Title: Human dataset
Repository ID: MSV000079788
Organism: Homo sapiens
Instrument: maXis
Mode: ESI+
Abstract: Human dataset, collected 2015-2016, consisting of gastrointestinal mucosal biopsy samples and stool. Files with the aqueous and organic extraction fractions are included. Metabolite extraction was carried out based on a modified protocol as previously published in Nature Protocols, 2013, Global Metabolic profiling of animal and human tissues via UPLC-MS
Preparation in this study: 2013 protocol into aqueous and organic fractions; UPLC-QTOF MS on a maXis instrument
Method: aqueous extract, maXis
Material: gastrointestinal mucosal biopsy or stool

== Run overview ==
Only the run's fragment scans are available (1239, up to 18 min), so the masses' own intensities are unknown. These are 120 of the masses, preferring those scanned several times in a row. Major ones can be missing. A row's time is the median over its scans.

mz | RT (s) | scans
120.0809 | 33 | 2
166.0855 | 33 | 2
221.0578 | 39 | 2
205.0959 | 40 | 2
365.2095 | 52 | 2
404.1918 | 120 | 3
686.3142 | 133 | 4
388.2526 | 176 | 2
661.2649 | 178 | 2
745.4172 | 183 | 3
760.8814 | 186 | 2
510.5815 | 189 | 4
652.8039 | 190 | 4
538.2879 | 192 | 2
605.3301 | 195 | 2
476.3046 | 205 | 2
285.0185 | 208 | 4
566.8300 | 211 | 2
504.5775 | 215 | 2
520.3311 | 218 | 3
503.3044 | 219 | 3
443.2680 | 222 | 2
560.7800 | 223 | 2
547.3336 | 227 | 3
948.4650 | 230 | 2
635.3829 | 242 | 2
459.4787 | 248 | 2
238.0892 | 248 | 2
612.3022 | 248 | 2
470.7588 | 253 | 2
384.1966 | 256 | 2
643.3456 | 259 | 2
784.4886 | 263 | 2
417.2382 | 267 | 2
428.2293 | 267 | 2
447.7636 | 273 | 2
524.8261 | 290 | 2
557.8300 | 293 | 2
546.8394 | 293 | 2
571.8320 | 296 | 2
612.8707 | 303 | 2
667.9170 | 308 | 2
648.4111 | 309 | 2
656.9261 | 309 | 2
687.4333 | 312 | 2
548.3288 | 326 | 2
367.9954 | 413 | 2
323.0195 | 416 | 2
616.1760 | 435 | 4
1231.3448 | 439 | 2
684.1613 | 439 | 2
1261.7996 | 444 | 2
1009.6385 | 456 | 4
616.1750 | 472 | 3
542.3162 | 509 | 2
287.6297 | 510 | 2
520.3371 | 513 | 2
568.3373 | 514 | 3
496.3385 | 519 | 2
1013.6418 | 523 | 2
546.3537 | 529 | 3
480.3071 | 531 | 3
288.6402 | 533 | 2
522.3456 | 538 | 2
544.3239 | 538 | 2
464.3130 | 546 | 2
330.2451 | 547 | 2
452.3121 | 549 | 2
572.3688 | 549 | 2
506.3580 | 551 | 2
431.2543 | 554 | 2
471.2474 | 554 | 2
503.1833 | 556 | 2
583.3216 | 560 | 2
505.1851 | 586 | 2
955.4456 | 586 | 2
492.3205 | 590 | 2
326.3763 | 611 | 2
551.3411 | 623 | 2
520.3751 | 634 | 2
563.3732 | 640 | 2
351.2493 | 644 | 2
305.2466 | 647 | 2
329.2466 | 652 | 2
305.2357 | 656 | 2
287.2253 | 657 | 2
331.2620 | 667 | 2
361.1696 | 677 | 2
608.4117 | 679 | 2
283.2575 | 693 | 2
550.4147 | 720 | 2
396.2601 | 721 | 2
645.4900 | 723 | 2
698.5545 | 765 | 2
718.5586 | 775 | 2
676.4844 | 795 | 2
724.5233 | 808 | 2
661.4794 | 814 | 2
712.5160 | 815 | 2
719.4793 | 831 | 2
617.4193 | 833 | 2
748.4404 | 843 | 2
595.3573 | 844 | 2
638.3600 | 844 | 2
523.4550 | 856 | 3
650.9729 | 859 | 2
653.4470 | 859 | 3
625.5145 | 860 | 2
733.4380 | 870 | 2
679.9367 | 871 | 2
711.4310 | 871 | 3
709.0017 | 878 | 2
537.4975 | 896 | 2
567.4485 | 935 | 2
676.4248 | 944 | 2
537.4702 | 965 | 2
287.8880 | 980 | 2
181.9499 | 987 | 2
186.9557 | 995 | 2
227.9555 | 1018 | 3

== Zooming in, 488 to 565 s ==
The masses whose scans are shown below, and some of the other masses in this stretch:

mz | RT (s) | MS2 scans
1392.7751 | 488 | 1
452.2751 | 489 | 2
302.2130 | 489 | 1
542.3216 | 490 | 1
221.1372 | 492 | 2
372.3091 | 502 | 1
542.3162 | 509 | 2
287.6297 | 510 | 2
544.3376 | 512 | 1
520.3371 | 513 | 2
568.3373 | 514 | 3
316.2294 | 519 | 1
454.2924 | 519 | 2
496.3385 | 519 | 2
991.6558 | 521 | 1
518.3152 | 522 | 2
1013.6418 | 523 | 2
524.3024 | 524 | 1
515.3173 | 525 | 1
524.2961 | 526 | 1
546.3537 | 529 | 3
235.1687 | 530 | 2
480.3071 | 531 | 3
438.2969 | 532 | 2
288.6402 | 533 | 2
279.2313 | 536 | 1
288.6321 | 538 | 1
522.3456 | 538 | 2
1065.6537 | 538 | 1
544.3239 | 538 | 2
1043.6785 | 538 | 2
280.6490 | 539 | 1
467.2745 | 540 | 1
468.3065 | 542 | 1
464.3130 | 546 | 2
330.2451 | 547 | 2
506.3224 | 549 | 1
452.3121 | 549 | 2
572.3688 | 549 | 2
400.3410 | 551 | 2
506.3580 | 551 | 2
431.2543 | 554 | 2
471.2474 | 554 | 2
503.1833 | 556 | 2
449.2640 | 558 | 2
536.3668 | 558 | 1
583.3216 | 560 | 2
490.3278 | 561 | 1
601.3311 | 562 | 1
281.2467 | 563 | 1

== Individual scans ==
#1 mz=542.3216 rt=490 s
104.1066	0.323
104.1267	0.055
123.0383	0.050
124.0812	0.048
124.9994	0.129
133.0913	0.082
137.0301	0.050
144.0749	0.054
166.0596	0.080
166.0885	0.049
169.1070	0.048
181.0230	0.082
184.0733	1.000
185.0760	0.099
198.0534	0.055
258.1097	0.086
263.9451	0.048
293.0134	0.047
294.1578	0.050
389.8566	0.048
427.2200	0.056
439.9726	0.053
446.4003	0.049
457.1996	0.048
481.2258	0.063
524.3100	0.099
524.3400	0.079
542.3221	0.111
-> Lipid: LPC 20:5 (C28H48NO7P, [M+H]+). Double-bond position and branching are not determined.
Peaks:
104.1066: C5H14NO+
124.9994: C2H6O4P+
184.0733: C5H15NO4P+
427.2200: C22H36O6P+ loss of C6H13NO
524.3100: C28H47NO6P+ loss of H2O
542.3221: C28H49NO7P+ precursor

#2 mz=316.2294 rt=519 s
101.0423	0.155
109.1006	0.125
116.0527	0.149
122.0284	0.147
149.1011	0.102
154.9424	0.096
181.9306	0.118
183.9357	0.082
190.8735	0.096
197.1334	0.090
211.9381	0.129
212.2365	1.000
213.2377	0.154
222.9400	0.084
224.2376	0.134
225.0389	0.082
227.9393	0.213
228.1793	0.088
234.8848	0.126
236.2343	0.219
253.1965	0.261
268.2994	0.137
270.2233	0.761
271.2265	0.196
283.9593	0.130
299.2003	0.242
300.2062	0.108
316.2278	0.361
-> Tentative composition C17H34NO2S+.
Ranked candidates for C17H33NO2S [M+H]+:
2-dodecyl-1,3-thiazinane-4-carboxylic acid, CCCCCCCCCCCCC1NC(C(=O)O)CCS1: 0.05
2-tridecyl-1,3-thiazolidine-4-carboxylic acid, CCCCCCCCCCCCCC1NC(C(=O)O)CS1: 0.05
other: 0.90
Peaks:
101.0423: C5H9S+
109.1006: C8H13+
116.0527: C5H10NS+
212.2365: C14H30N+ loss of C3H4O2S
224.2376: C15H30N+ loss of C2H4O2S
228.1793: C13H26NS+ loss of C4H8O2
253.1965: C16H29S+ loss of CH5NO2
270.2233: C16H32NS+ loss of CH2O2
316.2278: C17H34NO2S+ precursor

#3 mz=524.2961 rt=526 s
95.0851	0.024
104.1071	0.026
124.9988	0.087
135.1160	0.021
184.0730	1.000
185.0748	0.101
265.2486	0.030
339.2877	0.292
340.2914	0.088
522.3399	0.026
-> Tentatively the lipid PC 16:1;O (C24H46NO9P, [M+H]+).
Peaks:
124.9988: C2H6O4P+
184.0730: C5H15NO4P+
339.2877: C21H39O3+ loss of C3H8NO6P

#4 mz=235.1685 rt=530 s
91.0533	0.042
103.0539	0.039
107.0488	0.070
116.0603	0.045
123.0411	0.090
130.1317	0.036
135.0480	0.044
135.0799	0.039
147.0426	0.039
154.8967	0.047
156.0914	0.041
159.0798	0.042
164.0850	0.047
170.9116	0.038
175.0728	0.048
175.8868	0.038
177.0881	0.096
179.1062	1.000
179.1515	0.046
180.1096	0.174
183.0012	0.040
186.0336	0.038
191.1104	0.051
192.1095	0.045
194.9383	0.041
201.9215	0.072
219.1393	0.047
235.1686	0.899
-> C15H23O2+; most likely C15H22O2 as [M+H]+. No structure assigned.
Peaks:
91.0533: C7H7+ loss of C8H16O2
107.0488: C7H7O+ loss of C8H16O
179.1062: C11H15O2+ loss of C4H8
235.1686: C15H23O2+ precursor

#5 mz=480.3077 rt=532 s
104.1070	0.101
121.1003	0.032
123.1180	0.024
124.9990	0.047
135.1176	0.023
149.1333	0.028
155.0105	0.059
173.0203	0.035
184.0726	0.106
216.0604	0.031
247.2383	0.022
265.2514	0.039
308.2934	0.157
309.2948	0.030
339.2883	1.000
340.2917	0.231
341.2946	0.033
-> The ion is C23H47NO7P+.
Peaks:
104.1070: C5H14NO+
124.9990: C2H6O4P+
155.0105: C3H8O5P+
184.0726: C5H15NO4P+
308.2934: C20H38NO+ loss of C3H9O6P
339.2883: C21H39O3+ loss of C2H8NO4P

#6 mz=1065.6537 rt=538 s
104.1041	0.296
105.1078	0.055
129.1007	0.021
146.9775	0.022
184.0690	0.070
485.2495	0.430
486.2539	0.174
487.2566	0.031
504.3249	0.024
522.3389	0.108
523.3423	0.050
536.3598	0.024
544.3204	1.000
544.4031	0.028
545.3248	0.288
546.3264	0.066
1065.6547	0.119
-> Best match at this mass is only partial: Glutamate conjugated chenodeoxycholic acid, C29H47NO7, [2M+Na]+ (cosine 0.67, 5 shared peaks). No formula scored well.

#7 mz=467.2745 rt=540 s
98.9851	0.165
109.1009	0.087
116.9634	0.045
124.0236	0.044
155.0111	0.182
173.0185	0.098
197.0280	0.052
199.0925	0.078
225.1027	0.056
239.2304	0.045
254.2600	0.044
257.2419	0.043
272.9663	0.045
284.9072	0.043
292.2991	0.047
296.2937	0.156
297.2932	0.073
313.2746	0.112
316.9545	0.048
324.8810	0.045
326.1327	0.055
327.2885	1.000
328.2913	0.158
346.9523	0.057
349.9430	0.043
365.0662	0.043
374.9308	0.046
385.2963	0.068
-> Tentative composition C22H44O8P+.
Peaks:
98.9851: H4O4P+
109.1009: C8H13+
313.2746: C19H37O3+ loss of C3H7O5P
327.2885: C20H39O3+ loss of C2H5O5P
385.2963: C22H41O5+ loss of H3O3P

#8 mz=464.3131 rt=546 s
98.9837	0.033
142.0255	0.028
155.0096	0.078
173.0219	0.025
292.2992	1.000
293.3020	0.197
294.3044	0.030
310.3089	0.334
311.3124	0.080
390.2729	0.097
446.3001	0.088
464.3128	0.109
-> LPE O-18:2, C23H46NO6P, [M+H]+ (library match). Double-bond position and branching are not determined.
Peaks:
155.0096: C3H8O5P+
292.2992: C20H38N+ loss of C3H9O6P
310.3089: C20H40NO+ loss of C3H7O5P
390.2729: C20H41NO4P+ loss of C3H6O2
446.3001: C23H45NO5P+ loss of H2O
464.3128: C23H47NO6P+ precursor

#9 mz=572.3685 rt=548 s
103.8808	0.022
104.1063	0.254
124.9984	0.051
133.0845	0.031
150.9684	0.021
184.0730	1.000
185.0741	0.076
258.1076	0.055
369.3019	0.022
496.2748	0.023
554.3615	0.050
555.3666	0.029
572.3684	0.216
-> [M+H]+ of LPC 22:4, C30H54NO7P (rule-based lipid annotation). The chain is known only by its carbons and double bonds.
Peaks:
104.1063: C5H14NO+
124.9984: C2H6O4P+
184.0730: C5H15NO4P+
258.1076: C8H21NO6P+
554.3615: C30H53NO6P+ loss of H2O
572.3684: C30H55NO7P+ precursor

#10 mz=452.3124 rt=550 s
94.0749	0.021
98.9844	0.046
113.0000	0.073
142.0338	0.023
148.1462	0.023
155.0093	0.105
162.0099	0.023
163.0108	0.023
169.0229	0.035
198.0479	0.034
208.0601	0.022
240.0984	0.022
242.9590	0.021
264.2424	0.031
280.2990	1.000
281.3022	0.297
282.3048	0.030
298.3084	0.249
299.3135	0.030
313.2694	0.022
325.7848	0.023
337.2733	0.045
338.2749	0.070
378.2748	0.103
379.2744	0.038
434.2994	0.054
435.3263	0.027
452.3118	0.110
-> C22H47NO6P+; most likely C22H46NO6P as [M+H]+. No structure assigned.
Peaks:
98.9844: H4O4P+
113.0000: CH6O4P+
155.0093: C3H8O5P+
280.2990: C19H38N+ loss of C3H9O6P
298.3084: C19H40NO+ loss of C3H7O5P
337.2733: C21H37O3+
378.2748: C19H41NO4P+ loss of C3H6O2
434.2994: C22H45NO5P+ loss of H2O
452.3118: C22H47NO6P+ precursor

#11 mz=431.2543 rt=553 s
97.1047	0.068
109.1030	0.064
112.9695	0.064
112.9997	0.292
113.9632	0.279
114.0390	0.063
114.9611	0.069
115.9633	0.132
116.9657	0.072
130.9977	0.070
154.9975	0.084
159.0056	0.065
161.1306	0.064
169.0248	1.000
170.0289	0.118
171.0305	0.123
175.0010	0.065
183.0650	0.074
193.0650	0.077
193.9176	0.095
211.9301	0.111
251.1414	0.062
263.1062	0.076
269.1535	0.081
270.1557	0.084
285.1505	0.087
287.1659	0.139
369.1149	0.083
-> Tentative composition C22H40O6P+. This ion alone may not settle the call.
Peaks:
112.9997: CH6O4P+
159.0056: C2H8O6P+
161.1306: C12H17+
169.0248: C4H10O5P+
193.0650: C14H9O+
251.1414: C11H24O4P+ loss of C11H16O2

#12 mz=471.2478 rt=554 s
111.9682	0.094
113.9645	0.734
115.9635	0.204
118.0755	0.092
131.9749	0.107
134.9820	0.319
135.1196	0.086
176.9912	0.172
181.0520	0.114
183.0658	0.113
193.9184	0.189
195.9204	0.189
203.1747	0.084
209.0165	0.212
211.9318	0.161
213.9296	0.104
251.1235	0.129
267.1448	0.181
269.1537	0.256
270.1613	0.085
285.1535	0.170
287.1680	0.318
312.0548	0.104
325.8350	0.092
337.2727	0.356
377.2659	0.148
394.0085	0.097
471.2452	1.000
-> Tentative composition C22H41NaO7P+. This ion alone may not settle the call.

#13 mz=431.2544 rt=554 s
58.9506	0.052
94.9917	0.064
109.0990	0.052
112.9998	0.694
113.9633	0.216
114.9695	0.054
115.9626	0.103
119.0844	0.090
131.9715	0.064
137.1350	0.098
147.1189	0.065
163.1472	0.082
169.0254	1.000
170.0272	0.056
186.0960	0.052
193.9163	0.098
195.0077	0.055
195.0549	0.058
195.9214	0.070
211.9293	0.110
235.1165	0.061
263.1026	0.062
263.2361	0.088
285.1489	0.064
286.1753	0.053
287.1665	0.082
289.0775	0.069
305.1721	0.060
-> Tentative composition C22H40O6P+. This ion alone may not settle the call.
Peaks:
112.9998: CH6O4P+
119.0844: C9H11+
163.1472: C12H19+
169.0254: C4H10O5P+
263.1026: C11H20O5P+ loss of C11H20O
263.2361: C18H31O+ loss of C4H9O5P

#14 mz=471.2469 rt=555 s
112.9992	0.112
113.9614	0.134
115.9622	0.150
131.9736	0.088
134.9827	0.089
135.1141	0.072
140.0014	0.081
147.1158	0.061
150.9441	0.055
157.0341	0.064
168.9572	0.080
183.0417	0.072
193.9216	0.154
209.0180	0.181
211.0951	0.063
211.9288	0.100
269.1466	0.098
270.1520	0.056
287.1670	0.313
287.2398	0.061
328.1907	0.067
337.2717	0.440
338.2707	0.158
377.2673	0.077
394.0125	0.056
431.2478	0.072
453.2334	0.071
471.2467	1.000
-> C22H41NaO7P+; most likely C22H41O7P as [M+Na]+. No structure assigned. This ion alone may not settle the call.
Peaks:
147.1158: C11H15+
209.0180: C4H11NaO6P+
377.2673: C21H38NaO4+ loss of CH3O3P
453.2334: C22H39NaO6P+ loss of H2O
471.2467: C22H41NaO7P+ precursor

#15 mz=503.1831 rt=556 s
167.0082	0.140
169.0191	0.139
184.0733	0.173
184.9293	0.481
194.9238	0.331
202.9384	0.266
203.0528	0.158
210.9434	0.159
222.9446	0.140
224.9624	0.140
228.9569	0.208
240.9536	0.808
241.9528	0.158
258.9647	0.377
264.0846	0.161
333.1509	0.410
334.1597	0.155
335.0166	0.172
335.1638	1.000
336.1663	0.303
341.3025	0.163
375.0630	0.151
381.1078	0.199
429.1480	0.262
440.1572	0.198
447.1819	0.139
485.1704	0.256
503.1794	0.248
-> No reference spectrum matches. No formula scored well. Mass differences fit H2O to 485.1704.

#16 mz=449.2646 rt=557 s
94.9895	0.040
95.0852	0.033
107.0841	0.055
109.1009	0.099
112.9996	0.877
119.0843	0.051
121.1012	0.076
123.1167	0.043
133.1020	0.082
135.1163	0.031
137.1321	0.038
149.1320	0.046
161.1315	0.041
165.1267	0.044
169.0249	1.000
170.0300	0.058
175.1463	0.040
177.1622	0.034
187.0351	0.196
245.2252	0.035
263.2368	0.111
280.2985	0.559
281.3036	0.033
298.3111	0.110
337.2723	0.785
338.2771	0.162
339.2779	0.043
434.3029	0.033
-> Elutes with scan 14, and together they fit one molecule, C22H41O7P, as [M+Na]+ there and [M+H]+ here. That would make the ion C22H42O7P+.
Ranked candidates for C22H41O7P [M+H]+:
CCCCCC=CCC=CCCCCCCCC(=O)OCC(O)COP(=O)(O)OC: 0.48
CCCCCC=CCC=CCCCCCCCC(=O)OC(CO)COP(=O)(O)OC (in silico): 0.05
other: 0.47
Peaks:
107.0841: C8H11+
109.1009: C8H13+
112.9996: CH6O4P+
119.0843: C9H11+
121.1012: C9H13+
123.1167: C9H15+
133.1020: C10H13+
149.1320: C11H17+
161.1315: C12H17+
165.1267: C11H17O+
169.0249: C4H10O5P+
175.1463: C13H19+
187.0351: C4H12O6P+
263.2368: C18H31O+ loss of C4H11O6P
337.2723: C21H37O3+ loss of CH5O4P

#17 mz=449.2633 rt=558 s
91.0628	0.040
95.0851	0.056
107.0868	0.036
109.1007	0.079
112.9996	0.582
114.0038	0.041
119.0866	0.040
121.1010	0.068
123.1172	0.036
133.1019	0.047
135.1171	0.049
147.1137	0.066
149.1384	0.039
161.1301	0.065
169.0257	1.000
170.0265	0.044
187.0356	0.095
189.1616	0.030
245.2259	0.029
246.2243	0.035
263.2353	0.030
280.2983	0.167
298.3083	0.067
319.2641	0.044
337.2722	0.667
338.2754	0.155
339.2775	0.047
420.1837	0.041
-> Comes out with scan 14, and together they fit one molecule, C22H41O7P, as [M+Na]+ there and [M+H]+ here. So this ion is probably C22H42O7P+.
Ranked candidates for C22H41O7P [M+H]+:
CCCCCC=CCC=CCCCCCCCC(=O)OCC(O)COP(=O)(O)OC: 0.48
CCCCCC=CCC=CCCCCCCCC(=O)OC(CO)COP(=O)(O)OC (in silico): 0.05
other: 0.47
Peaks:
95.0851: C7H11+
109.1007: C8H13+
112.9996: CH6O4P+
121.1010: C9H13+
133.1019: C10H13+
135.1171: C10H15+
169.0257: C4H10O5P+
187.0356: C4H12O6P+
319.2641: C21H35O2+
337.2722: C21H37O3+ loss of CH5O4P

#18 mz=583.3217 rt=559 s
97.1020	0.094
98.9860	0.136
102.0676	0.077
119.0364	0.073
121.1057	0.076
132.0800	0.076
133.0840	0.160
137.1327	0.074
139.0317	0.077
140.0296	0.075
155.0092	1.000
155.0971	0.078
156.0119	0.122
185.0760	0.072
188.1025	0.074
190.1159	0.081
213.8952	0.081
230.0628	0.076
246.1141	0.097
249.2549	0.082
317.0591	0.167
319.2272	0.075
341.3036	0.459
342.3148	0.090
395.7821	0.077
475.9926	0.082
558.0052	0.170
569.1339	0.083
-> Tentative composition C27H52O11P+. A better scan would help confirm this.
Peaks:
97.1020: C7H13+
137.1327: C10H17+
155.0092: C3H8O5P+
249.2549: C18H33+
319.2272: C20H31O3+
341.3036: C21H41O3+

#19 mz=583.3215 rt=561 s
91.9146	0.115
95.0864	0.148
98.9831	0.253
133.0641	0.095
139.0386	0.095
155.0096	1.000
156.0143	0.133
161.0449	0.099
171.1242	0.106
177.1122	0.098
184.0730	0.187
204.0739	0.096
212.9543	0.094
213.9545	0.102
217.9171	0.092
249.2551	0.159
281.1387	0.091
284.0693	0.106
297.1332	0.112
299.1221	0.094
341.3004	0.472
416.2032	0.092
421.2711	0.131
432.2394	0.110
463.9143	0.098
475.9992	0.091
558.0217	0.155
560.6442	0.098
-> Tentative composition C27H52O11P+. A better scan would help confirm this.
Peaks:
95.0864: C7H11+
98.9831: H4O4P+
133.0641: C9H9O+
139.0386: C7H7O3+
155.0096: C3H8O5P+
161.0449: C6H9O5+
177.1122: C8H17O4+
249.2551: C18H33+
281.1387: C15H21O5+
297.1332: C15H21O6+
299.1221: C11H24O7P+
421.2711: C21H42O6P+ loss of C6H10O5

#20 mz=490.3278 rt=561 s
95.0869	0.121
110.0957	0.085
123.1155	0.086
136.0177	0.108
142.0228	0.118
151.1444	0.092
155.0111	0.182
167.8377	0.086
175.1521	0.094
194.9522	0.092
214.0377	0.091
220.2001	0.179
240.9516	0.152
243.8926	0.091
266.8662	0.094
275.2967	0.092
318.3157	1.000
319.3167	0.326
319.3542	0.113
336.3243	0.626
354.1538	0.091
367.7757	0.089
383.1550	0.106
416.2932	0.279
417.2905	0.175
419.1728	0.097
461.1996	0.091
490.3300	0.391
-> Tentatively the lipid LPE O-20:3 (C25H48NO6P, [M+H]+).
Peaks:
110.0957: C7H12N+
123.1155: C9H15+
318.3157: C22H40N+ loss of C3H9O6P
336.3243: C22H42NO+ loss of C3H7O5P
416.2932: C22H43NO4P+ loss of C3H6O2
490.3300: C25H49NO6P+ precursor

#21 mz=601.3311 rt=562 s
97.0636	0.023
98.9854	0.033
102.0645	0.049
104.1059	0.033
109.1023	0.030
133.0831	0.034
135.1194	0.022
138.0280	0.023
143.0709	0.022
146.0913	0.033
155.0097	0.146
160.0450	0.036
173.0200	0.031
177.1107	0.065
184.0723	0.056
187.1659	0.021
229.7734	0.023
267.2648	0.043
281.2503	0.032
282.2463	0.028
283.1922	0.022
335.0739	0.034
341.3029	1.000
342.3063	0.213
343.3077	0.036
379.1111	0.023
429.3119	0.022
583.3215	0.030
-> [M+H]+ of LPI 18:0, C27H53O12P.
Peaks:
155.0097: C3H8O5P+
177.1107: C8H17O4+
341.3029: C21H41O3+

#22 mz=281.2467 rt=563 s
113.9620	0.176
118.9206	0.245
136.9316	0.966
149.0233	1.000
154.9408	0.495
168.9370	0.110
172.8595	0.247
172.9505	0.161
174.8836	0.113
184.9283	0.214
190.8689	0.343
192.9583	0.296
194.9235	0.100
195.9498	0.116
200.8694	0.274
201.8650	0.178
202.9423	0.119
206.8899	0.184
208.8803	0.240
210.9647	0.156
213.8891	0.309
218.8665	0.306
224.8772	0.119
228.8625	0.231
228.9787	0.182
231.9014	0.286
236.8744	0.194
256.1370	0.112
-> Tentative composition C18H33O2+. Some main peaks are unassigned, so the spectrum may be mixed.

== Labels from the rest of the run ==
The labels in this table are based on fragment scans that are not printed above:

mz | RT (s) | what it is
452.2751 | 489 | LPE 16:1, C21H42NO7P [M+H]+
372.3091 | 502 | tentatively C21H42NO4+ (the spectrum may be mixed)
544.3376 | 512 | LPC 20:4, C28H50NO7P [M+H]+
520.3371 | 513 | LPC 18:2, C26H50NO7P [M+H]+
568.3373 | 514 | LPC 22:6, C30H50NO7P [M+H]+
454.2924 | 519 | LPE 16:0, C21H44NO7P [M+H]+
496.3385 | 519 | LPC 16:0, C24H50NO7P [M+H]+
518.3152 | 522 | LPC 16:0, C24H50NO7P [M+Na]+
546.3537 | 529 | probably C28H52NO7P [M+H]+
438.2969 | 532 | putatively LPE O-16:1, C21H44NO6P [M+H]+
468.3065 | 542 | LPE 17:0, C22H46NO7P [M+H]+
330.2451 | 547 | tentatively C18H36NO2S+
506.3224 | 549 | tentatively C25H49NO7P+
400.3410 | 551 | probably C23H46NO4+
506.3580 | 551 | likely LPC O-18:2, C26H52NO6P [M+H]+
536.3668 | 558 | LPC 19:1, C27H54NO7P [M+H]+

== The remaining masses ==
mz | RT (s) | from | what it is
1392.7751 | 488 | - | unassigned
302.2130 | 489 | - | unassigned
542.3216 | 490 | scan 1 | LPC 20:5, C28H48NO7P [M+H]+
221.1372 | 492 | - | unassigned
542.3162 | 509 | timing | probably [M+Na]+ of the molecule that gives 520.3371 (LPC 18:2)
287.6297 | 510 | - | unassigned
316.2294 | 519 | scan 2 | tentatively C17H34NO2S+
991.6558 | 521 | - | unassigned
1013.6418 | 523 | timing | probably [2M+Na]+ of the molecule that gives 518.3152 (LPC 16:0)
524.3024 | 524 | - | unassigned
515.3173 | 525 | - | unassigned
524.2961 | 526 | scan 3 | tentatively PC 16:1;O, C24H46NO9P [M+H]+
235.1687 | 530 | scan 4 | probably C15H22O2 [M+H]+
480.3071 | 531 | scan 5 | C23H47NO7P+
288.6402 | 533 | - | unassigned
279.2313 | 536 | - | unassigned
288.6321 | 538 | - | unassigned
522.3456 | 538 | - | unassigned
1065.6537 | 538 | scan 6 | unassigned
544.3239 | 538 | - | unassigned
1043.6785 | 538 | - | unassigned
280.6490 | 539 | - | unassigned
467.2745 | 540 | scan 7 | tentatively C22H44O8P+
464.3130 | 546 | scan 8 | putatively LPE O-18:2, C23H46NO6P [M+H]+
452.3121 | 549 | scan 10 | probably C22H46NO6P [M+H]+
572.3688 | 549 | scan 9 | LPC 22:4, C30H54NO7P [M+H]+
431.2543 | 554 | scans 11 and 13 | tentatively C22H40O6P+
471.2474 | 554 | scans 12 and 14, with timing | probably [M+Na]+ of the molecule that gives 449.2640 (C22H41O7P)
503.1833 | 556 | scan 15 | unassigned
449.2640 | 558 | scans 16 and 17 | probably C22H41O7P [M+H]+
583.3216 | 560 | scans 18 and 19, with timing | probably [M+H-H2O]+ of the molecule that gives 601.3311 (LPI 18:0)
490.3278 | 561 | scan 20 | tentatively LPE O-20:3, C25H48NO6P [M+H]+
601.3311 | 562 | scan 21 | LPI 18:0, C27H53O12P [M+H]+
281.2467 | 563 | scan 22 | tentatively C18H33O2+ (the spectrum may be mixed)

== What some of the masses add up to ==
- At 513 s, 2 masses probably come from one molecule, LPC 18:2 (C26H50NO7P): 520.3371 [M+H]+ and 542.3162 [M+Na]+.
- At 522 s, 2 masses probably come from one molecule, LPC 16:0 (C24H50NO7P): 518.3152 [M+Na]+ and 1013.6418 [2M+Na]+.
- At 558 s, 2 masses probably come from one molecule, C22H41O7P: 449.2640 [M+H]+ and 471.2474 [M+Na]+.
- At 562 s, 2 masses probably come from one molecule, LPI 18:0 (C27H53O12P): 601.3311 [M+H]+ and 583.3216 [M+H-H2O]+.